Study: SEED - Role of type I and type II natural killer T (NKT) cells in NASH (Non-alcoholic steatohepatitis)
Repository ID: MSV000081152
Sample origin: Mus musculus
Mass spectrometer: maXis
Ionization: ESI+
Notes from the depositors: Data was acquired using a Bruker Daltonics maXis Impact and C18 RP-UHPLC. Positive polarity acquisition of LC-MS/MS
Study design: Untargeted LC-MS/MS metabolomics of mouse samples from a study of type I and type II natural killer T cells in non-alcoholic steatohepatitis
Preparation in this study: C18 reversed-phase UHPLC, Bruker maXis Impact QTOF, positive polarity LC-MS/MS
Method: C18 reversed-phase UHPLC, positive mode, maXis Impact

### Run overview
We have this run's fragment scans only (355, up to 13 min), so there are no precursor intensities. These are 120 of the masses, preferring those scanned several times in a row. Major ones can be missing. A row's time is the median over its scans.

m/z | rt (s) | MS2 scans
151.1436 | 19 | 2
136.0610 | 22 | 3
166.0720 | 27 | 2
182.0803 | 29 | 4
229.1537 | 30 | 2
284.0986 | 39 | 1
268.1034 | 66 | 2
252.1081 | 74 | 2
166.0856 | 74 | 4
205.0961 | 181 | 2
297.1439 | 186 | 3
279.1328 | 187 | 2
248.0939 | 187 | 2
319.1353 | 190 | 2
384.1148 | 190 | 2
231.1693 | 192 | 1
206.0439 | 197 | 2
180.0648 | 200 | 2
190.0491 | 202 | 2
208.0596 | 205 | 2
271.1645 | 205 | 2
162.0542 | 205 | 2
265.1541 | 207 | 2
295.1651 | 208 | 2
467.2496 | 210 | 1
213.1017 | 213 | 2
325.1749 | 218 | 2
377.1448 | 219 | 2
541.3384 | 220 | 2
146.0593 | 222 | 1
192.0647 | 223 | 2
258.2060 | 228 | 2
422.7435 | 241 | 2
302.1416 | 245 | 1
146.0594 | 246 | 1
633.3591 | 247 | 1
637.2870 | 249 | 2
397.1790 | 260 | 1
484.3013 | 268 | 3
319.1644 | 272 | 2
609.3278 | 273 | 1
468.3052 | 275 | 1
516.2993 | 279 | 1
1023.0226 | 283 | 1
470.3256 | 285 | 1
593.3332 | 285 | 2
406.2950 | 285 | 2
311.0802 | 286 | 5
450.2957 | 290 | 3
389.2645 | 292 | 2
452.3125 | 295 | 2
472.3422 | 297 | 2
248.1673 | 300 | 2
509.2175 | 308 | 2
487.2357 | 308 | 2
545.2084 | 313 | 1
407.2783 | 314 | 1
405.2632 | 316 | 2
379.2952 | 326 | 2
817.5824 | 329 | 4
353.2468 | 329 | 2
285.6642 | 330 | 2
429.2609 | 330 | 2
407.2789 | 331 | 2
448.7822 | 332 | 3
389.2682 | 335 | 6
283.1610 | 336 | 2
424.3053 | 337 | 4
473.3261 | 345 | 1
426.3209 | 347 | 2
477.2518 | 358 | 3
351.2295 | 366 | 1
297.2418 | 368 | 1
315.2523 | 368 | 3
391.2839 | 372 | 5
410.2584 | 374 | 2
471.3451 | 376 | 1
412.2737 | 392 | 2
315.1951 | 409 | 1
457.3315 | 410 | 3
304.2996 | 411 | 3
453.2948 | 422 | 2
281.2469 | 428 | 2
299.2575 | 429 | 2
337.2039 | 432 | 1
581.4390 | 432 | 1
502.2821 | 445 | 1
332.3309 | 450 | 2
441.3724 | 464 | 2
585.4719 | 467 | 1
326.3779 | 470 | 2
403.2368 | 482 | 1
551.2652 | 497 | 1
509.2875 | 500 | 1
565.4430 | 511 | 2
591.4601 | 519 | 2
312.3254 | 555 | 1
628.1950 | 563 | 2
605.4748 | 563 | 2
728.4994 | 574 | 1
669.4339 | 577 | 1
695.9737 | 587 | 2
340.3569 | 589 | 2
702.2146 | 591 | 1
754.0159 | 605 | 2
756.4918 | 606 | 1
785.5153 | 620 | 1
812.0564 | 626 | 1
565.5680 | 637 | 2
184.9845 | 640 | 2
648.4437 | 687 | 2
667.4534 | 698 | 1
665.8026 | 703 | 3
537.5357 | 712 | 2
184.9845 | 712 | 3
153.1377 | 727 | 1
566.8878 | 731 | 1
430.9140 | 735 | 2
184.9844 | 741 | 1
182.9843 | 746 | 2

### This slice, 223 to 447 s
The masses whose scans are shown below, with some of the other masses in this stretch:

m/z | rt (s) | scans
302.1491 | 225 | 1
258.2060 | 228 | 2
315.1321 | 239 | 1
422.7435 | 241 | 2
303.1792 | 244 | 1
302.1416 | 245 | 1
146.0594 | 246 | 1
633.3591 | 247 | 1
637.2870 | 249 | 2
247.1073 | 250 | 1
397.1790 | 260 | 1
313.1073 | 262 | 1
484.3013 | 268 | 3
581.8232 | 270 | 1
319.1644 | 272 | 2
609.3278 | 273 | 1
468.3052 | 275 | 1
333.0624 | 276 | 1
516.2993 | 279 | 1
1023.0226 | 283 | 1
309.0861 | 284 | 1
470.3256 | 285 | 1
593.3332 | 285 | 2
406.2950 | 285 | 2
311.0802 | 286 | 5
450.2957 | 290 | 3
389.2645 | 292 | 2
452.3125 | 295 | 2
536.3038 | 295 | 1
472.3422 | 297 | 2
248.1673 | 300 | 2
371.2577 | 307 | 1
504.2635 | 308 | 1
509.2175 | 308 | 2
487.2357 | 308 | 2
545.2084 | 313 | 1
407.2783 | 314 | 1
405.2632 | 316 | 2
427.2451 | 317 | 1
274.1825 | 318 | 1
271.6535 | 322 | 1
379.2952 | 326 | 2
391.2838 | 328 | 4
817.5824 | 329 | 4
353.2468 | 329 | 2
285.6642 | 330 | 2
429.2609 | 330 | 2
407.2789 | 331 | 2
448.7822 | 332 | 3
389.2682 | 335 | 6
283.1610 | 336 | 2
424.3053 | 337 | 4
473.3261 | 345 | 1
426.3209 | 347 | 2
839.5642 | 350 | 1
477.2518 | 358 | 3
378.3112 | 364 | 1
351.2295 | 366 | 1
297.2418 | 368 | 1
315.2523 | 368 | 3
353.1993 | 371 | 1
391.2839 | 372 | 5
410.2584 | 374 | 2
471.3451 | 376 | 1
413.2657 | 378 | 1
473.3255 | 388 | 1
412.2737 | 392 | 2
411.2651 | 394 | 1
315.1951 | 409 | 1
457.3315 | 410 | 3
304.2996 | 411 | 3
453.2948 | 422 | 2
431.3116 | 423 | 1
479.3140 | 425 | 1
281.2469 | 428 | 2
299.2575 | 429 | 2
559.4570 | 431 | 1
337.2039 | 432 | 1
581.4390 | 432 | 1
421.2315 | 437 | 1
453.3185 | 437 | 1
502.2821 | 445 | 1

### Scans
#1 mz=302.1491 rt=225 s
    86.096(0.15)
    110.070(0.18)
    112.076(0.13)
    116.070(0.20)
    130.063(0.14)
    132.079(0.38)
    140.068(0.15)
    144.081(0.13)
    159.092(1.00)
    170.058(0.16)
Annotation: [M+H]+ of C16H19N3O3; probably trp-pro, NC(Cc1c[nH]c2ccccc12)C(=O)N1CCCC1C(=O)O or a near isomer. Confidence 0.73.
Annotated peaks: 86.096 = C5H12N+; 110.070 = C5H8N3+; 112.076 = C6H10NO+; 116.070 = C5H10NO2+; 132.079 = C9H10N+; 144.081 = C10H10N+; 159.092 = C10H11N2+

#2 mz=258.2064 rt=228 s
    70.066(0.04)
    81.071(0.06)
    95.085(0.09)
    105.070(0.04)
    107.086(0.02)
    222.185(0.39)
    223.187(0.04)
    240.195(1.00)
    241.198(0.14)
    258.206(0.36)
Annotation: Ion C14H28NO3+, likely [M+H]+ of C14H27NO3; structure open. Confidence 0.93.
Annotated peaks: 95.085 = C7H11+; 222.185 = C14H24NO+ (2 H2O lost); 240.195 = C14H26NO2+ (H2O lost); 258.206 = C14H28NO3+ precursor
Chance of each structure for C14H27NO3 [M+H]+: CC1NC(CCCCCCCC(=O)O)CCC1O: 0.21; none of these: 0.79

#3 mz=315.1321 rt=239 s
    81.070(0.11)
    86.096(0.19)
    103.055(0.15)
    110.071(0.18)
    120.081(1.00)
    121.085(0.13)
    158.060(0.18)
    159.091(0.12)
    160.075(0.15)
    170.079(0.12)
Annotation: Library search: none. No confident formula. Fragments with one fitting formula: 159.091 C10H11N2+, 120.081 C8H10N+, 103.055 C8H7+, 86.096 C5H12N+, 81.070 C6H9+. Commonly read as 120.081 (phenylalanine immonium), 86.096 (leucine or isoleucine immonium), though other structures fit.

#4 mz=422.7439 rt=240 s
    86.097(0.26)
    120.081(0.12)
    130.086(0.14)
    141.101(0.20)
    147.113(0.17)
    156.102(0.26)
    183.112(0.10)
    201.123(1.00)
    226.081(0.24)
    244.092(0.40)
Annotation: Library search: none. No confident formula. Fragments with one fitting formula: 130.086 C6H12NO2+, 120.081 C8H10N+, 86.097 C5H12N+. Commonly read as 86.097 (leucine or isoleucine immonium), though other structures fit.

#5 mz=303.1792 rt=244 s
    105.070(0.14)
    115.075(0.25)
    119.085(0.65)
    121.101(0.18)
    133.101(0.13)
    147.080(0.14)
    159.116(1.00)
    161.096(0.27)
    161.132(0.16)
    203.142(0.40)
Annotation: Best ion formula, uncertain: C15H27O6+. Confidence 0.75.
Annotated peaks: 105.070 = C8H9+; 115.075 = C6H11O2+; 119.085 = C9H11+; 121.101 = C9H13+; 133.101 = C10H13+; 147.080 = C10H11O+; 159.116 = C12H15+; 161.096 = C11H13O+; 161.132 = C12H17+; 203.142 = C14H19O+

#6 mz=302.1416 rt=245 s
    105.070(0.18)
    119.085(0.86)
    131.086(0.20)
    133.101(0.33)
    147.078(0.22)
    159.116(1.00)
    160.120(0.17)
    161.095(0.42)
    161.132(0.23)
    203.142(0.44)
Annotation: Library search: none. Tentative formulas, best first: C14H24NO4S+ 0.59; C17H21ClN3+ 0.38. The first would be C14H23NO4S as [M+H]+. Assuming C14H24NO4S+: fragment formulas: 203.142 C14H19O+, 161.132 C12H17+, 161.095 C11H13O+, 159.116 C12H15+, 133.101 C10H13+, 131.086 C10H11+, 119.085 C9H11+, 105.070 C8H9+.

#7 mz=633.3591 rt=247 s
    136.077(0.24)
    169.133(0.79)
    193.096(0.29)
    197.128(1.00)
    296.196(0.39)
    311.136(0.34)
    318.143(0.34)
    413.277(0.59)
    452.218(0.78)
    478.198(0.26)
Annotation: Best ion formula, uncertain: C31H49N6O8+. Confidence 0.59.
Annotated peaks: 169.133 = C9H17N2O+; 193.096 = C10H13N2O2+; 197.128 = C10H17N2O2+; 296.196 = C15H26N3O3+; 318.143 = C16H20N3O4+; 413.277 = C25H37N2O3+; 452.218 = C27H32O6+•
Chance of each structure for C31H48N6O8 [M+H]+: CC(C)C(NC(=O)C(NC(=O)C(NC(=O)C1CCCN1C(=O)C(Cc1ccc(O)cc1)NC(=O)CN)C(C)C)C(C)C)C(=O)O (in silico): 0.21; none of these: 0.79

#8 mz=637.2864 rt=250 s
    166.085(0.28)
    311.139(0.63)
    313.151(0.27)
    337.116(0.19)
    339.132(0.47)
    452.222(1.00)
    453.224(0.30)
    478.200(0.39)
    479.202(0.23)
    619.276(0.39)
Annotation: Ion C33H41N4O9+, likely [M+H]+ of C33H40N4O9; structure open. Confidence 0.92.
Annotated peaks: 166.085 = C9H12NO2+; 311.139 = C18H19N2O3+; 313.151 = C15H23NO6+•; 337.116 = C19H17N2O4+; 339.132 = C19H19N2O4+; 452.222 = C30H30NO3+; 478.200 = C31H28NO4+; 619.276 = C33H39N4O8+ (H2O lost)
Chance of each structure for C33H40N4O9 [M+H]+: CC1=C(CCC(=O)O)C(=Cc2[nH]c(CC3NC(=O)C(C(O)CO)=C3C)c(C)c2CCC(=O)O)N=C1C=C1NC(=O)C(C)=C1CCO (in silico): 0.06; Cc1c(C=O)[nH]c(Cc2[nH]c3c(c2C)C(=O)C(C(=O)O)C3c2[nH]c(CC3NC(=O)C(CO)C3C)c(C)c2CCC(=O)O)c1CCO (in silico): 0.04; none of these: 0.90

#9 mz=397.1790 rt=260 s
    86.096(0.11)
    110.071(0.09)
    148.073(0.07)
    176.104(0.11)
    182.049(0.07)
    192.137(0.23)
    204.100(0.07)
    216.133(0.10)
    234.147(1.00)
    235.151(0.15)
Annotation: Best ion formula, uncertain: C19H29N2O5S+. Confidence 0.81.
Annotated peaks: 86.096 = C5H12N+; 192.137 = C12H18NO+; 204.100 = C12H14NO2+; 234.147 = C14H20NO2+

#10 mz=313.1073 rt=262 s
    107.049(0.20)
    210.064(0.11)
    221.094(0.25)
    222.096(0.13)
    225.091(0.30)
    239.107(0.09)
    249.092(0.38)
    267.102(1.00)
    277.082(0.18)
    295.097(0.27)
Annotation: Ion C18H17O5+, likely [M+H]+ of C18H16O5; structure open. A better scan would help confirm this. Confidence 0.74.
Annotated peaks: 107.049 = C7H7O+; 221.094 = C16H13O+ (C2H4O4 lost); 225.091 = C15H13O2+ (C3H4O3 lost); 239.107 = C16H15O2+ (C2H2O3 lost); 267.102 = C17H15O3+ (CH2O2 lost)

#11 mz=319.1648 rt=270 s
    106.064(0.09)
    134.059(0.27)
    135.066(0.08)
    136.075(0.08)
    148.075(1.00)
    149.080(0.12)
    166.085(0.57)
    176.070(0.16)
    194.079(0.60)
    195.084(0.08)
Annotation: Ion C17H23N2O4+, likely [M+H]+ of C17H22N2O4; structure open. Confidence 0.88.
Annotated peaks: 106.064 = C7H8N+; 134.059 = C8H8NO+; 136.075 = C8H10NO+; 148.075 = C9H10NO+; 166.085 = C9H12NO2+; 176.070 = C10H10NO2+; 194.079 = C10H12NO3+

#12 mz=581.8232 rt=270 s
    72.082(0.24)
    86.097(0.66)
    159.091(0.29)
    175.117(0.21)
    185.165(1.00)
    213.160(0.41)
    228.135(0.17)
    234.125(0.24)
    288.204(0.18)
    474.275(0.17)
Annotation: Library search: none. No confident formula. Fragments with one fitting formula: 159.091 C10H11N2+, 86.097 C5H12N+. Commonly read as 159.091 (tryptophan immonium), 86.097 (leucine or isoleucine immonium), though other structures fit.

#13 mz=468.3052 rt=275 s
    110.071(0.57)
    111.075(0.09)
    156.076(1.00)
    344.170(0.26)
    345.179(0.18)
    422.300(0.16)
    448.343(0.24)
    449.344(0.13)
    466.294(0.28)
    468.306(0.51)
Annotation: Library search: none. No confident formula. Mass differences fit CH2O2 to 422.300. Fragments with one fitting formula: 110.071 C5H8N3+. Commonly read as 110.071 (histidine immonium), though other structures fit.

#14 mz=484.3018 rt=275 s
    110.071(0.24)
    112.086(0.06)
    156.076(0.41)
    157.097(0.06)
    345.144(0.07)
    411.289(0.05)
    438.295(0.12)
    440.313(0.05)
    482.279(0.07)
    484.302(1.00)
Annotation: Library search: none. No confident formula. Mass differences fit CO2 to 440.313, CH2O2 to 438.295. Fragments with one fitting formula: 156.076 C6H10N3O2+, 112.086 C5H10N3+.

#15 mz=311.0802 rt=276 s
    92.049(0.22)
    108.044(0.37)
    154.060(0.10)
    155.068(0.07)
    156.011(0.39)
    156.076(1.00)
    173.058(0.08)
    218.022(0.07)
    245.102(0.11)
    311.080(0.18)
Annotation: Likely Sulfadimethoxine, COc1cc(NS(=O)(=O)c2ccc(N)cc2)nc(OC)n1 (C12H14N4O4S, [M+H]+). Confidence 0.79.
Annotated peaks: 92.049 = C6H6N+ from *c1ccc(N)cc1; 108.044 = C6H6NO+; 154.060 = C6H8N3O2+ from *Nc1cc(OC)nc(OC)n1; 156.011 = C6H6NO2S+ from *S(=O)(=O)c1ccc(N)cc1; 156.076 = C6H10N3O2+ from *Nc1cc(OC)nc(OC)n1; 218.022 = C6H8N3O4S+ from *S(=O)(=O)Nc1cc(OC)nc(OC)n1; 245.102 = C12H13N4O2+ (H2O2S lost); 311.080 = C12H15N4O4S+ precursor
Chance of each structure for C12H14N4O4S [M+H]+: Sulfadimethoxine, COc1cc(NS(=O)(=O)c2ccc(N)cc2)nc(OC)n1: 0.79; sulphamoprine, COc1cc(OC)nc(NS(=O)(=O)c2ccc(N)cc2)n1: 0.09; Sulfadoxine, COc1ncnc(NS(=O)(=O)c2ccc(N)cc2)c1OC: 0.05; none of these: 0.07

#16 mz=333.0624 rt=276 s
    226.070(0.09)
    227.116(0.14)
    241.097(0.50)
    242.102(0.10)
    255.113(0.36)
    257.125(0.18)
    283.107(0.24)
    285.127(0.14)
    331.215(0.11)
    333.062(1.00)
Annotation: Ion formula C12H14N4NaO4S+; adduct and structure open. Another ion of the same compound would help confirm this. Much of the strong signal is not assigned to this ion.

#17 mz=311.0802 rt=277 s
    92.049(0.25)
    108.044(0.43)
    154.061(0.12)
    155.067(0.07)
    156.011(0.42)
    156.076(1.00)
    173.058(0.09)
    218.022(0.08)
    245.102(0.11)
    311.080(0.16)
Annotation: Neutral formula C12H14N4O4S ([M+H]+); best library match Sulfadimethoxine, SMILES COc1cc(NS(=O)(=O)c2ccc(N)cc2)nc(OC)n1. Could also be Sulfadoxine (COc1ncnc(NS(=O)(=O)c2ccc(N)cc2)c1OC).
Annotated peaks: 92.049 = C6H6N+; 108.044 = C6H6NO+; 154.061 = C6H8N3O2+; 156.011 = C6H6NO2S+; 156.076 = C6H10N3O2+; 218.022 = C6H8N3O4S+ (C6H7N lost); 245.102 = C12H13N4O2+ (H2O2S lost); 311.080 = C12H15N4O4S+ precursor

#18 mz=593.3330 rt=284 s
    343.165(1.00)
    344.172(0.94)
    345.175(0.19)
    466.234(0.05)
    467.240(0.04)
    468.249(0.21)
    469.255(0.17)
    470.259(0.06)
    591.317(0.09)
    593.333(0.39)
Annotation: Ion C33H45N4O6+, likely [M+H]+ of C33H44N4O6; structure open. Confidence 0.88.
Annotated peaks: 343.165 = C19H23N2O4+; 344.172 = C19H24N2O4+•; 467.240 = C28H35O6+; 469.255 = C28H37O6+; 593.333 = C33H45N4O6+ precursor
Chance of each structure for C33H44N4O6 [M+H]+: CCC1=C(C)C(=O)NC1CC1=NC(=Cc2[nH]c(CC3NC(=O)C(CC)C3C)c(C)c2CCC(=O)O)C(CCC(=O)O)=C1C (in silico): 0.12; CCC=C(C)C(Cc1[nH]c(C=C2N=C(CC3NC(=O)C(C)=C3CC)C(C)=C2CCC(=O)O)c(CCC(=O)O)c1C)NC=O: 0.04; none of these: 0.84

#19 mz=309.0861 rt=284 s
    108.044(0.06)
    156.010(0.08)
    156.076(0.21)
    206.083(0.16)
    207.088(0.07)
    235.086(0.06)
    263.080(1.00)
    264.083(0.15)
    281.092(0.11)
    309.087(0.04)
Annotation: Likely Flazin, O=C(O)c1cc2c([nH]c3ccccc32)c(-c2ccc(CO)o2)n1 (C17H12N2O4, [M+H]+). Confidence 0.80.
Annotated peaks: 108.044 = C6H6NO+; 206.083 = C14H10N2+•; 235.086 = C15H11N2O+ (C2H2O3 lost); 263.080 = C16H11N2O2+ (CH2O2 lost); 281.092 = C16H13N2O3+ (CO lost); 309.087 = C17H13N2O4+ precursor
Chance of each structure for C17H12N2O4 [M+H]+: Flazin, O=C(O)c1cc2c([nH]c3ccccc32)c(-c2ccc(CO)o2)n1: 0.80; none of these: 0.20

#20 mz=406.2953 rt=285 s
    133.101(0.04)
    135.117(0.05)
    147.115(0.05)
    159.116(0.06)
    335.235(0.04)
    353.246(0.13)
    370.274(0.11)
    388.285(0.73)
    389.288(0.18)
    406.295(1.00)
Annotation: Ion C24H40NO4+, likely [M+H]+ of C24H39NO4; structure open. Confidence 0.78. Likely class: Steroids and steroid derivatives.
Annotated peaks: 133.101 = C10H13+; 135.117 = C10H15+; 159.116 = C12H15+; 335.235 = C24H31O+; 353.246 = C24H33O2+ (2 H2O + NH3 lost); 370.274 = C24H36NO2+ (2 H2O lost); 388.285 = C24H38NO3+ (H2O lost); 406.295 = C24H40NO4+ precursor
Chance of each structure for C24H39NO4 [M+H]+: CC(CCC(=O)O)C1CCC2C3C(=NO)CC4CC(O)CCC4(C)C3CCC12C: 0.13; CC(CCC(=O)O)C1CCC2C3NC(=O)CC4CC(O)CCC4(C)C3CCC12C: 0.10; CC(CCC(=O)O)C1CCC2C3CCC4CC(O)CCC4(C)C3CC(=O)NC12C: 0.06; CC(CCC(=O)O)C1CCC2C3C(N)C(=O)C4CC(O)CCC4(C)C3CCC12C (in silico): 0.06; CC(CCC(=O)O)C1CCC2C1(C)CCC1C3(C)CCC(O)CC3CC(=O)C12N: 0.04; none of these: 0.61

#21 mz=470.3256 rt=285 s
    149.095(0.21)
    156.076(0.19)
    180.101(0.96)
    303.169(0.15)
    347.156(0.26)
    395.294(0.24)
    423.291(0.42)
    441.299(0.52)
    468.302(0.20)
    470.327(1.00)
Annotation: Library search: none. No confident formula. Mass differences fit C2H5NO2 to 395.294. Fragments with one fitting formula: 156.076 C6H10N3O2+.

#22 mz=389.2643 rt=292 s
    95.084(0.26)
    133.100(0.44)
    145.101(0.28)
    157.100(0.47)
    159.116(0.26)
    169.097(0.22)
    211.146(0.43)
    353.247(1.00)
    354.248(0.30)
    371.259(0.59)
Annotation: Best ion formula, uncertain: C22H38NaO4+. A better scan would help confirm this. Confidence 0.76.
Annotated peaks: 133.100 = C10H13+; 145.101 = C11H13+; 157.100 = C12H13+; 159.116 = C12H15+; 211.146 = C16H19+

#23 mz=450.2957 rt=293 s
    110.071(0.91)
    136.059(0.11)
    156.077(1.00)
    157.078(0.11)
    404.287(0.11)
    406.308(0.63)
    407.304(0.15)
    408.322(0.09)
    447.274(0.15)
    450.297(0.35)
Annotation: Ion C24H40N3O5+, likely [M+H]+ of C24H39N3O5; structure open. A better scan would help confirm this. Confidence 0.75.
Annotated peaks: 110.071 = C5H8N3+; 136.059 = C4H10NO4+; 156.077 = C6H10N3O2+; 404.287 = C23H38N3O3+ (CH2O2 lost); 450.297 = C24H40N3O5+ precursor

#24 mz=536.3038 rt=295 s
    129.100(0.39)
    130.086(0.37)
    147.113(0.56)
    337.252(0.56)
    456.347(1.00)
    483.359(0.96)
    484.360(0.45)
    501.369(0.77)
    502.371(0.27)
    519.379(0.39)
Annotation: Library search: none. No confident formula. Mass differences fit SO3 to 456.347. Fragments with one fitting formula: 130.086 C6H12NO2+.

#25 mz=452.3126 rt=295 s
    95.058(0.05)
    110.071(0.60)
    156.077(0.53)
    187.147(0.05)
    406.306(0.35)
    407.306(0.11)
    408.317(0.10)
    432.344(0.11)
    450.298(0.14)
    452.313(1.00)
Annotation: Ion C24H42N3O5+, likely [M+H]+ of C24H41N3O5; structure open. Confidence 0.91. Likely class: Carboxylic acids and derivatives.
Annotated peaks: 110.071 = C5H8N3+; 156.077 = C6H10N3O2+; 187.147 = C14H19+; 406.306 = C23H40N3O3+ (CH2O2 lost); 452.313 = C24H42N3O5+ precursor
Chance of each structure for C24H41N3O5 [M+H]+: O=C(O)CCCCCCCCCCCCCCCCC(=O)NC(Cc1cnc[nH]1)C(=O)O (in silico): 0.12; O=C(CCCCCCCC1OC1CCCCCCCCO)NC(Cc1cnc[nH]1)C(=O)O (in silico): 0.04; none of these: 0.84

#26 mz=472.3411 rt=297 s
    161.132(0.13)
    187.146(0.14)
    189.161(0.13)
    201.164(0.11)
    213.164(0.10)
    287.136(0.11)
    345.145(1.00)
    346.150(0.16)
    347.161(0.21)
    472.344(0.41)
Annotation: Best ion formula, uncertain: C29H46NO4+. A better scan would help confirm this. Much of the strong signal is not assigned to this ion.

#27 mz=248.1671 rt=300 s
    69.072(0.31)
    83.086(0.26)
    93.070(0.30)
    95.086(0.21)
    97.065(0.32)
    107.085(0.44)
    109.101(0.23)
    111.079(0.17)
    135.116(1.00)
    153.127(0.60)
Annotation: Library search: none. Tentative formulas, best first: C12H26NO2S+ 0.82. Assuming C12H26NO2S+: fragments: 153.127 C10H17O+, 135.116 C10H15+, 111.079 C7H11O+, 109.101 C8H13+, 107.085 C8H11+, 97.065 C6H9O+, 95.086 C7H11+, 93.070 C7H9+.

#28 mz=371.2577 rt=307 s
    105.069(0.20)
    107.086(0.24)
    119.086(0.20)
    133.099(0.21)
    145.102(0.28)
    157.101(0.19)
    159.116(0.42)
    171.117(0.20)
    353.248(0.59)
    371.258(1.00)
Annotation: Ion formula C24H35O3+; adduct and structure open.

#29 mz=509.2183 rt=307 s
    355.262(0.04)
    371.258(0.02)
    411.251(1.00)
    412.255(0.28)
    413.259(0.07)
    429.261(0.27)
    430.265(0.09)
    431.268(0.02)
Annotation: Ion C24H38NaO8S+, likely [M+Na]+ of C24H38O8S; structure open. Confidence 0.98. Likely class: Steroids and steroid derivatives.
Annotated peaks: 411.251 = C24H36NaO4+ (H2O4S lost); 429.261 = C24H38NaO5+ (SO3 lost)
Chance of each structure for C24H38O8S [M+Na]+: CC(CCC(=O)O)C1CCC2C3C(O)CC4CC(OS(=O)(=O)O)CCC4(C)C3CC(=O)C12C (in silico): 0.13; CC(CCC(=O)O)C1CCC2C3C(OS(=O)(=O)O)CC4CC(=O)CCC4(C)C3CC(O)C12C: 0.13; CC(CCC(=O)O)C1CCC2C3C(=O)CC4CC(O)CCC4(C)C3CC(OS(=O)(=O)O)C12C (in silico): 0.03; none of these: 0.71

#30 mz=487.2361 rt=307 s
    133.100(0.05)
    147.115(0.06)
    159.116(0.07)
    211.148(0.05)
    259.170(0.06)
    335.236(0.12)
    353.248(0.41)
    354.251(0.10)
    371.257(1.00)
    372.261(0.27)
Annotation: Comes out with scan 29, and together they fit one molecule, C24H38O8S, as [M+Na]+ there and [M+H]+ here. So this ion is probably C24H39O8S+.

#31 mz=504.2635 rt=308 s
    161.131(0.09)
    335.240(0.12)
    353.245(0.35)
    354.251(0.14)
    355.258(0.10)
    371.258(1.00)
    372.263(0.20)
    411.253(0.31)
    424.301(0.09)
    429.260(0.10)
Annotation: Elutes with scan 29, and the two masses fit one molecule, C24H38O8S, as [M+Na]+ there and [M+NH4]+ here. The ion is then C24H42NO8S+.
Annotated peaks: 371.258 = C21H39O3S+; 411.253 = C23H39O4S+ (CH3NO4 lost)
Chance of each structure for C24H38O8S [M+NH4]+: CC(CCC(=O)O)C1CCC2C3C(OS(=O)(=O)O)CC4CC(=O)CCC4(C)C3CC(O)C12C: 0.40; CC(CCC(=O)O)C1CCC2C3C(O)CC4CC(=O)CCC4(C)C3CC(OS(=O)(=O)O)C12C (in silico): 0.04; CC(CCC(=O)O)C1CCC2C3C(O)C=C4CC(OS(=O)(=O)O)CCC4(C)C3CC(O)C12C (in silico): 0.04; none of these: 0.52

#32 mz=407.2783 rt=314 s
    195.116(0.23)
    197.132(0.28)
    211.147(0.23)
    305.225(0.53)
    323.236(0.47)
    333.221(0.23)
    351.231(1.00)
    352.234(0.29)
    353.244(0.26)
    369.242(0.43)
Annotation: Ion formula C24H39O5+; adduct and structure open. Confidence 1.00.
Annotated peaks: 195.116 = C15H15+; 197.132 = C15H17+; 211.147 = C16H19+; 305.225 = C23H29+; 323.236 = C23H31O+; 353.244 = C24H33O2+ (3 H2O lost)

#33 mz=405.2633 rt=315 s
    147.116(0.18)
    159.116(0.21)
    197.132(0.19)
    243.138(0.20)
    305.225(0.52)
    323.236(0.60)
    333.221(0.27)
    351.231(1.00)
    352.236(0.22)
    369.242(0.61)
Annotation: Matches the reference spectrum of 3a-7,12-diketo-cholanic-acid. Formula C24H36O5, ion [M+H]+, structure CC12CCC(O)CC1CC(=O)C1C2CC(=O)C2(C)C(C(C)CCC(=O)O)CCC12.
Annotated peaks: 147.116 = C11H15+; 159.116 = C12H15+; 197.132 = C15H17+; 243.138 = C16H19O2+; 305.225 = C23H29+; 323.236 = C23H31O+; 333.221 = C24H29O+; 351.231 = C24H31O2+ (3 H2O lost); 369.242 = C24H33O3+ (2 H2O lost)

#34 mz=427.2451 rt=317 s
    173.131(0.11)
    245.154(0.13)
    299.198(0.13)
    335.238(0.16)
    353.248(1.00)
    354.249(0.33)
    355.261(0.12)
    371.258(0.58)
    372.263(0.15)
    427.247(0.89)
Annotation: Comes out with scan 33, and the two masses fit one molecule, C24H36O5, as [M+H]+ there and [M+Na]+ here. Going by this scan only: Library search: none. No confident formula. Fragments with one fitting formula: 173.131 C13H17+.

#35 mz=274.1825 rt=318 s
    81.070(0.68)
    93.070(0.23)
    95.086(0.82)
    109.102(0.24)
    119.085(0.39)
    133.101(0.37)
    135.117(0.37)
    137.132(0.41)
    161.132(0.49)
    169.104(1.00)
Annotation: Best ion formula, uncertain: C14H28NO2S+. Confidence 0.76.
Annotated peaks: 81.070 = C6H9+; 93.070 = C7H9+; 95.086 = C7H11+; 119.085 = C9H11+; 133.101 = C10H13+; 135.117 = C10H15+; 137.132 = C10H17+; 161.132 = C12H17+; 169.104 = C10H17S+

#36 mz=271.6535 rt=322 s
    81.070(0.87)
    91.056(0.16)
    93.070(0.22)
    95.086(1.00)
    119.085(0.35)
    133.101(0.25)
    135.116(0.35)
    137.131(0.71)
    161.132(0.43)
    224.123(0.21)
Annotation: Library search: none. No confident formula.

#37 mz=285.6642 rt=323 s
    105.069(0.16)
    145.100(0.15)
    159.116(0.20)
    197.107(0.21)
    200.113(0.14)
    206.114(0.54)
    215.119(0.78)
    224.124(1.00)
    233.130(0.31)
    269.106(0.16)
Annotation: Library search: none. No confident formula.

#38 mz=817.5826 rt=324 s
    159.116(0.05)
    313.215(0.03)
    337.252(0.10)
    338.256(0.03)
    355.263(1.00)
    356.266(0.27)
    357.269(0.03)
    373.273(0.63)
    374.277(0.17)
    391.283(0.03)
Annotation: Ion formula C48H81O10+; adduct and structure open. Confidence 1.00.
Annotated peaks: 159.116 = C12H15+; 337.252 = C24H33O+; 355.263 = C24H35O2+; 373.273 = C24H37O3+

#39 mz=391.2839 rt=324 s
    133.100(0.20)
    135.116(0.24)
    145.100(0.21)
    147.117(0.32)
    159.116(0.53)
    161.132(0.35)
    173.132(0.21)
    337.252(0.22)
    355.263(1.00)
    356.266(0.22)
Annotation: Ion C24H39O4+, likely [M+H]+ of C24H38O4; structure open. Confidence 0.81.
Annotated peaks: 133.100 = C10H13+; 135.116 = C10H15+; 145.100 = C11H13+; 147.117 = C11H15+; 159.116 = C12H15+; 161.132 = C12H17+; 173.132 = C13H17+; 337.252 = C24H33O+ (3 H2O lost); 355.263 = C24H35O2+ (2 H2O lost)
Chance of each structure: CC(CCC(=O)O)C1CCC2C3CC(=O)C4CC(O)CCC4(C)C3CCC12C as [M+H]+: 0.16; 3beta,7beta-Dihydroxychol-5-en-24-oic Acid, CC(CCC(=O)O)C1CCC2C3C(O)C=C4CC(O)CCC4(C)C3CCC12C as [M+H]+: 0.06; Muricholic acid, CC(CCC(=O)O)C1CCC2C3C(O)C(O)C4CC(O)CCC4(C)C3CCC12C as [M+H-H2O]+: 0.04; 12alpha-hydroxy-3-oxo-5beta-cholan-24-oate, CC(CCC(=O)O)C1CCC2C3CCC4CC(=O)CCC4(C)C3CC(O)C12C as [M+H]+: 0.04; none of these: 0.70

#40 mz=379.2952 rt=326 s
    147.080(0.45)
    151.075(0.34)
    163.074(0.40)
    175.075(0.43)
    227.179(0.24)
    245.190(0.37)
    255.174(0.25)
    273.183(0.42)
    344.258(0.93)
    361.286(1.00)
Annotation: Best ion formula, uncertain: C22H39N2O3+. Confidence 0.54.
Annotated peaks: 147.080 = C10H11O+; 151.075 = C9H11O2+; 163.074 = C10H11O2+; 175.075 = C11H11O2+; 344.258 = C22H34NO2+ (H2O + NH3 lost)

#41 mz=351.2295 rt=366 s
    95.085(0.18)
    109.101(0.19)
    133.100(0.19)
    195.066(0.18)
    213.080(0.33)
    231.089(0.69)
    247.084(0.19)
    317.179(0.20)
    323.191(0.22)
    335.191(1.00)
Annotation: Best ion formula, uncertain: C24H31O2+. May be an in-source fragment. Much of the strong signal is not assigned to this ion.

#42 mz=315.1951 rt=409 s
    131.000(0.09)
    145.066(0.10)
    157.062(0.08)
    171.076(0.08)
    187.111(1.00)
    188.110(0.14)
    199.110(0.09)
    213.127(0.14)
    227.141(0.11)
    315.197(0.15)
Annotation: Tentatively CC(C)c1ccc2c(c1)C(=O)CC1C(C)(C(=O)O)CCCC21C or a related isomer (C20H26O3, [M+H]+). A better scan would help confirm this. Confidence 0.56.
Annotated peaks: 187.111 = C13H15O+; 199.110 = C14H15O+; 213.127 = C15H17O+; 315.197 = C20H27O3+ precursor
Chance of each structure for C20H26O3 [M+H]+: CC(C)c1ccc2c(c1)C(=O)CC1C(C)(C(=O)O)CCCC21C: 0.20; none of these: 0.80

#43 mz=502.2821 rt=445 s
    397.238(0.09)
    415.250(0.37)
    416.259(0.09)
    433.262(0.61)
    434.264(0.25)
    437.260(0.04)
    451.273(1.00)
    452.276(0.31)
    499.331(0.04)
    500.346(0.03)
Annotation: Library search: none. Tentative formulas, best first: C25H44NO7S+ 0.52.

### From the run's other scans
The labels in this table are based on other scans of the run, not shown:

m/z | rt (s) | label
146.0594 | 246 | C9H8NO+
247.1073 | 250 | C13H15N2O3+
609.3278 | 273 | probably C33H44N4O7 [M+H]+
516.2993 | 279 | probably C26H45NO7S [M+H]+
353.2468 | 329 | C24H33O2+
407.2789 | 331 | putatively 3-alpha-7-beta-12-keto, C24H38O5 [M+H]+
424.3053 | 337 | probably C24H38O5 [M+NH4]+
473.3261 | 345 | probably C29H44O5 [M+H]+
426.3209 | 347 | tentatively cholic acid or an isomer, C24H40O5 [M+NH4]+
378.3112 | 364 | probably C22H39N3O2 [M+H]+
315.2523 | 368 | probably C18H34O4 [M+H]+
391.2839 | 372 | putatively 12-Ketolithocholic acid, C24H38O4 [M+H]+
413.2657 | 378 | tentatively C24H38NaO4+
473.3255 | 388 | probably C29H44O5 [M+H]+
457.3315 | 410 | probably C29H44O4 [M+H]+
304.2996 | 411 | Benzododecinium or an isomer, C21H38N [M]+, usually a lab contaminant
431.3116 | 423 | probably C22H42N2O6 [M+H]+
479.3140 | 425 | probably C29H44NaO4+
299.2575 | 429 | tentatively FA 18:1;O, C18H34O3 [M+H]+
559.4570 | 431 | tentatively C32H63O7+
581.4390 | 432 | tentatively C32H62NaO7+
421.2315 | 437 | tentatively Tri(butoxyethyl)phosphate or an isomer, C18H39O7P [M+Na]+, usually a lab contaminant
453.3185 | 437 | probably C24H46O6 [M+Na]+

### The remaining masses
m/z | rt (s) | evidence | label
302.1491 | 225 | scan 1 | likely trp-pro or an isomer, C16H19N3O3 [M+H]+
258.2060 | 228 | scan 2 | probably C14H27NO3 [M+H]+
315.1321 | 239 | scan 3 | unassigned
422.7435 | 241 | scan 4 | unassigned
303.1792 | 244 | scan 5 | tentatively C15H27O6+
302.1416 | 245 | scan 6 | unassigned
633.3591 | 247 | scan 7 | tentatively C31H49N6O8+
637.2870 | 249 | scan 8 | probably C33H40N4O9 [M+H]+
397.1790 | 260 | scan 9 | tentatively C19H29N2O5S+
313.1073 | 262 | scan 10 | probably C18H16O5 [M+H]+
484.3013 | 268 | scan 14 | unassigned
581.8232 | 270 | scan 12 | unassigned
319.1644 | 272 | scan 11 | probably C17H22N2O4 [M+H]+
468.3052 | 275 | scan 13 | unassigned
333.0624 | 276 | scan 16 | probably C12H14N4NaO4S+ (the spectrum may be mixed)
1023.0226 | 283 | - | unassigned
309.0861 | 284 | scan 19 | likely Flazin, C17H12N2O4 [M+H]+
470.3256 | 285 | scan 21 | unassigned
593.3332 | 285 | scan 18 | probably C33H44N4O6 [M+H]+
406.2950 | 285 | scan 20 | probably C24H39NO4 [M+H]+
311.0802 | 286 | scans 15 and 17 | likely Sulfadimethoxine, C12H14N4O4S [M+H]+, often an added standard
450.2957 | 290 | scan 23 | probably C24H39N3O5 [M+H]+
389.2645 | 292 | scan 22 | tentatively C22H38NaO4+
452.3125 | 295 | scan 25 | probably C24H41N3O5 [M+H]+
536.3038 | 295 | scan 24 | unassigned
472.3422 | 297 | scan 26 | tentatively C29H46NO4+ (the spectrum may be mixed)
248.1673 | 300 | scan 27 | unassigned
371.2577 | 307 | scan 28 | probably C24H35O3+
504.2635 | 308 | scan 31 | probably C24H38O8S [M+NH4]+
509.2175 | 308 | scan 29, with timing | probably [M+Na]+ of the molecule that gives 504.2635 (C24H38O8S)
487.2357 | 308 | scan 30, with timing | probably [M+H]+ of the molecule that gives 504.2635 (C24H38O8S)
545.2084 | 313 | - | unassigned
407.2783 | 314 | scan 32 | C24H39O5+
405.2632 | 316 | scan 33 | putatively 3a-7,12-diketo-cholanic-acid, C24H36O5 [M+H]+
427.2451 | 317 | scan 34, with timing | probably [M+Na]+ of the molecule that gives 405.2632 (putatively 3a-7,12-diketo-cholanic-acid)
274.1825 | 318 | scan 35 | tentatively C14H28NO2S+
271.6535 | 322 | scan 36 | unassigned
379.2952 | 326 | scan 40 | tentatively C22H39N2O3+
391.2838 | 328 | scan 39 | probably C24H38O4 [M+H]+
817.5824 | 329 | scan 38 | C48H81O10+
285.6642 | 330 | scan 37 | unassigned
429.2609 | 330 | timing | probably [M+Na]+ of the molecule that gives 407.2789 (putatively 3-alpha-7-beta-12-keto)
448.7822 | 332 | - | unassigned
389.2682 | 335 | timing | probably [M+H-H2O]+ of the molecule that gives 407.2789 (putatively 3-alpha-7-beta-12-keto)
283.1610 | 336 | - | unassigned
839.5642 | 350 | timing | probably [2M+Na]+ of the molecule that gives 426.3209 (tentatively cholic acid or an isomer)
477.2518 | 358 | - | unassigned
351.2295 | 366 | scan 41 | tentatively C24H31O2+ (the spectrum may be mixed)
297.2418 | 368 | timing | probably [M+H-H2O]+ of the molecule that gives 315.2523 (C18H34O4)
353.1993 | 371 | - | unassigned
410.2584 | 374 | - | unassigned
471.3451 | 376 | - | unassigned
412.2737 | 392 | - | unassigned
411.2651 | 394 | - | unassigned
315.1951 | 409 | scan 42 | tentatively CC(C)c1ccc2c(c1)C(=O)CC1C(C)(C(=O)O)CCCC21C or an isomer, C20H26O3 [M+H]+
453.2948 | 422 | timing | probably [M+Na]+ of the molecule that gives 431.3116 (C22H42N2O6)
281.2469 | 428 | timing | probably [M+H-H2O]+ of the molecule that gives 299.2575 (tentatively FA 18:1;O)
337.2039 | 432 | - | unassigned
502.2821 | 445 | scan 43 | unassigned

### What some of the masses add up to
- At 308 s, 3 masses probably come from one molecule, C24H38O8S: 504.2635 [M+NH4]+, 487.2357 [M+H]+ and 509.2175 [M+Na]+.
- At 316 s, 2 masses probably come from one molecule, putatively 3a-7,12-diketo-cholanic-acid (C24H36O5): 405.2632 [M+H]+ and 427.2451 [M+Na]+.
- At 331 s, 3 masses probably come from one molecule, putatively 3-alpha-7-beta-12-keto (C24H38O5): 407.2789 [M+H]+, 429.2609 [M+Na]+ and 389.2682 [M+H-H2O]+.
- At 347 s, 2 masses probably come from one molecule, tentatively cholic acid or an isomer (C24H40O5): 426.3209 [M+NH4]+ and 839.5642 [2M+Na]+.
- At 368 s, 2 masses probably come from one molecule, C18H34O4: 315.2523 [M+H]+ and 297.2418 [M+H-H2O]+.
- At 423 s, 2 masses probably come from one molecule, C22H42N2O6: 431.3116 [M+H]+ and 453.2948 [M+Na]+.
- At 429 s, 2 masses probably come from one molecule, tentatively FA 18:1;O (C18H34O3): 299.2575 [M+H]+ and 281.2469 [M+H-H2O]+.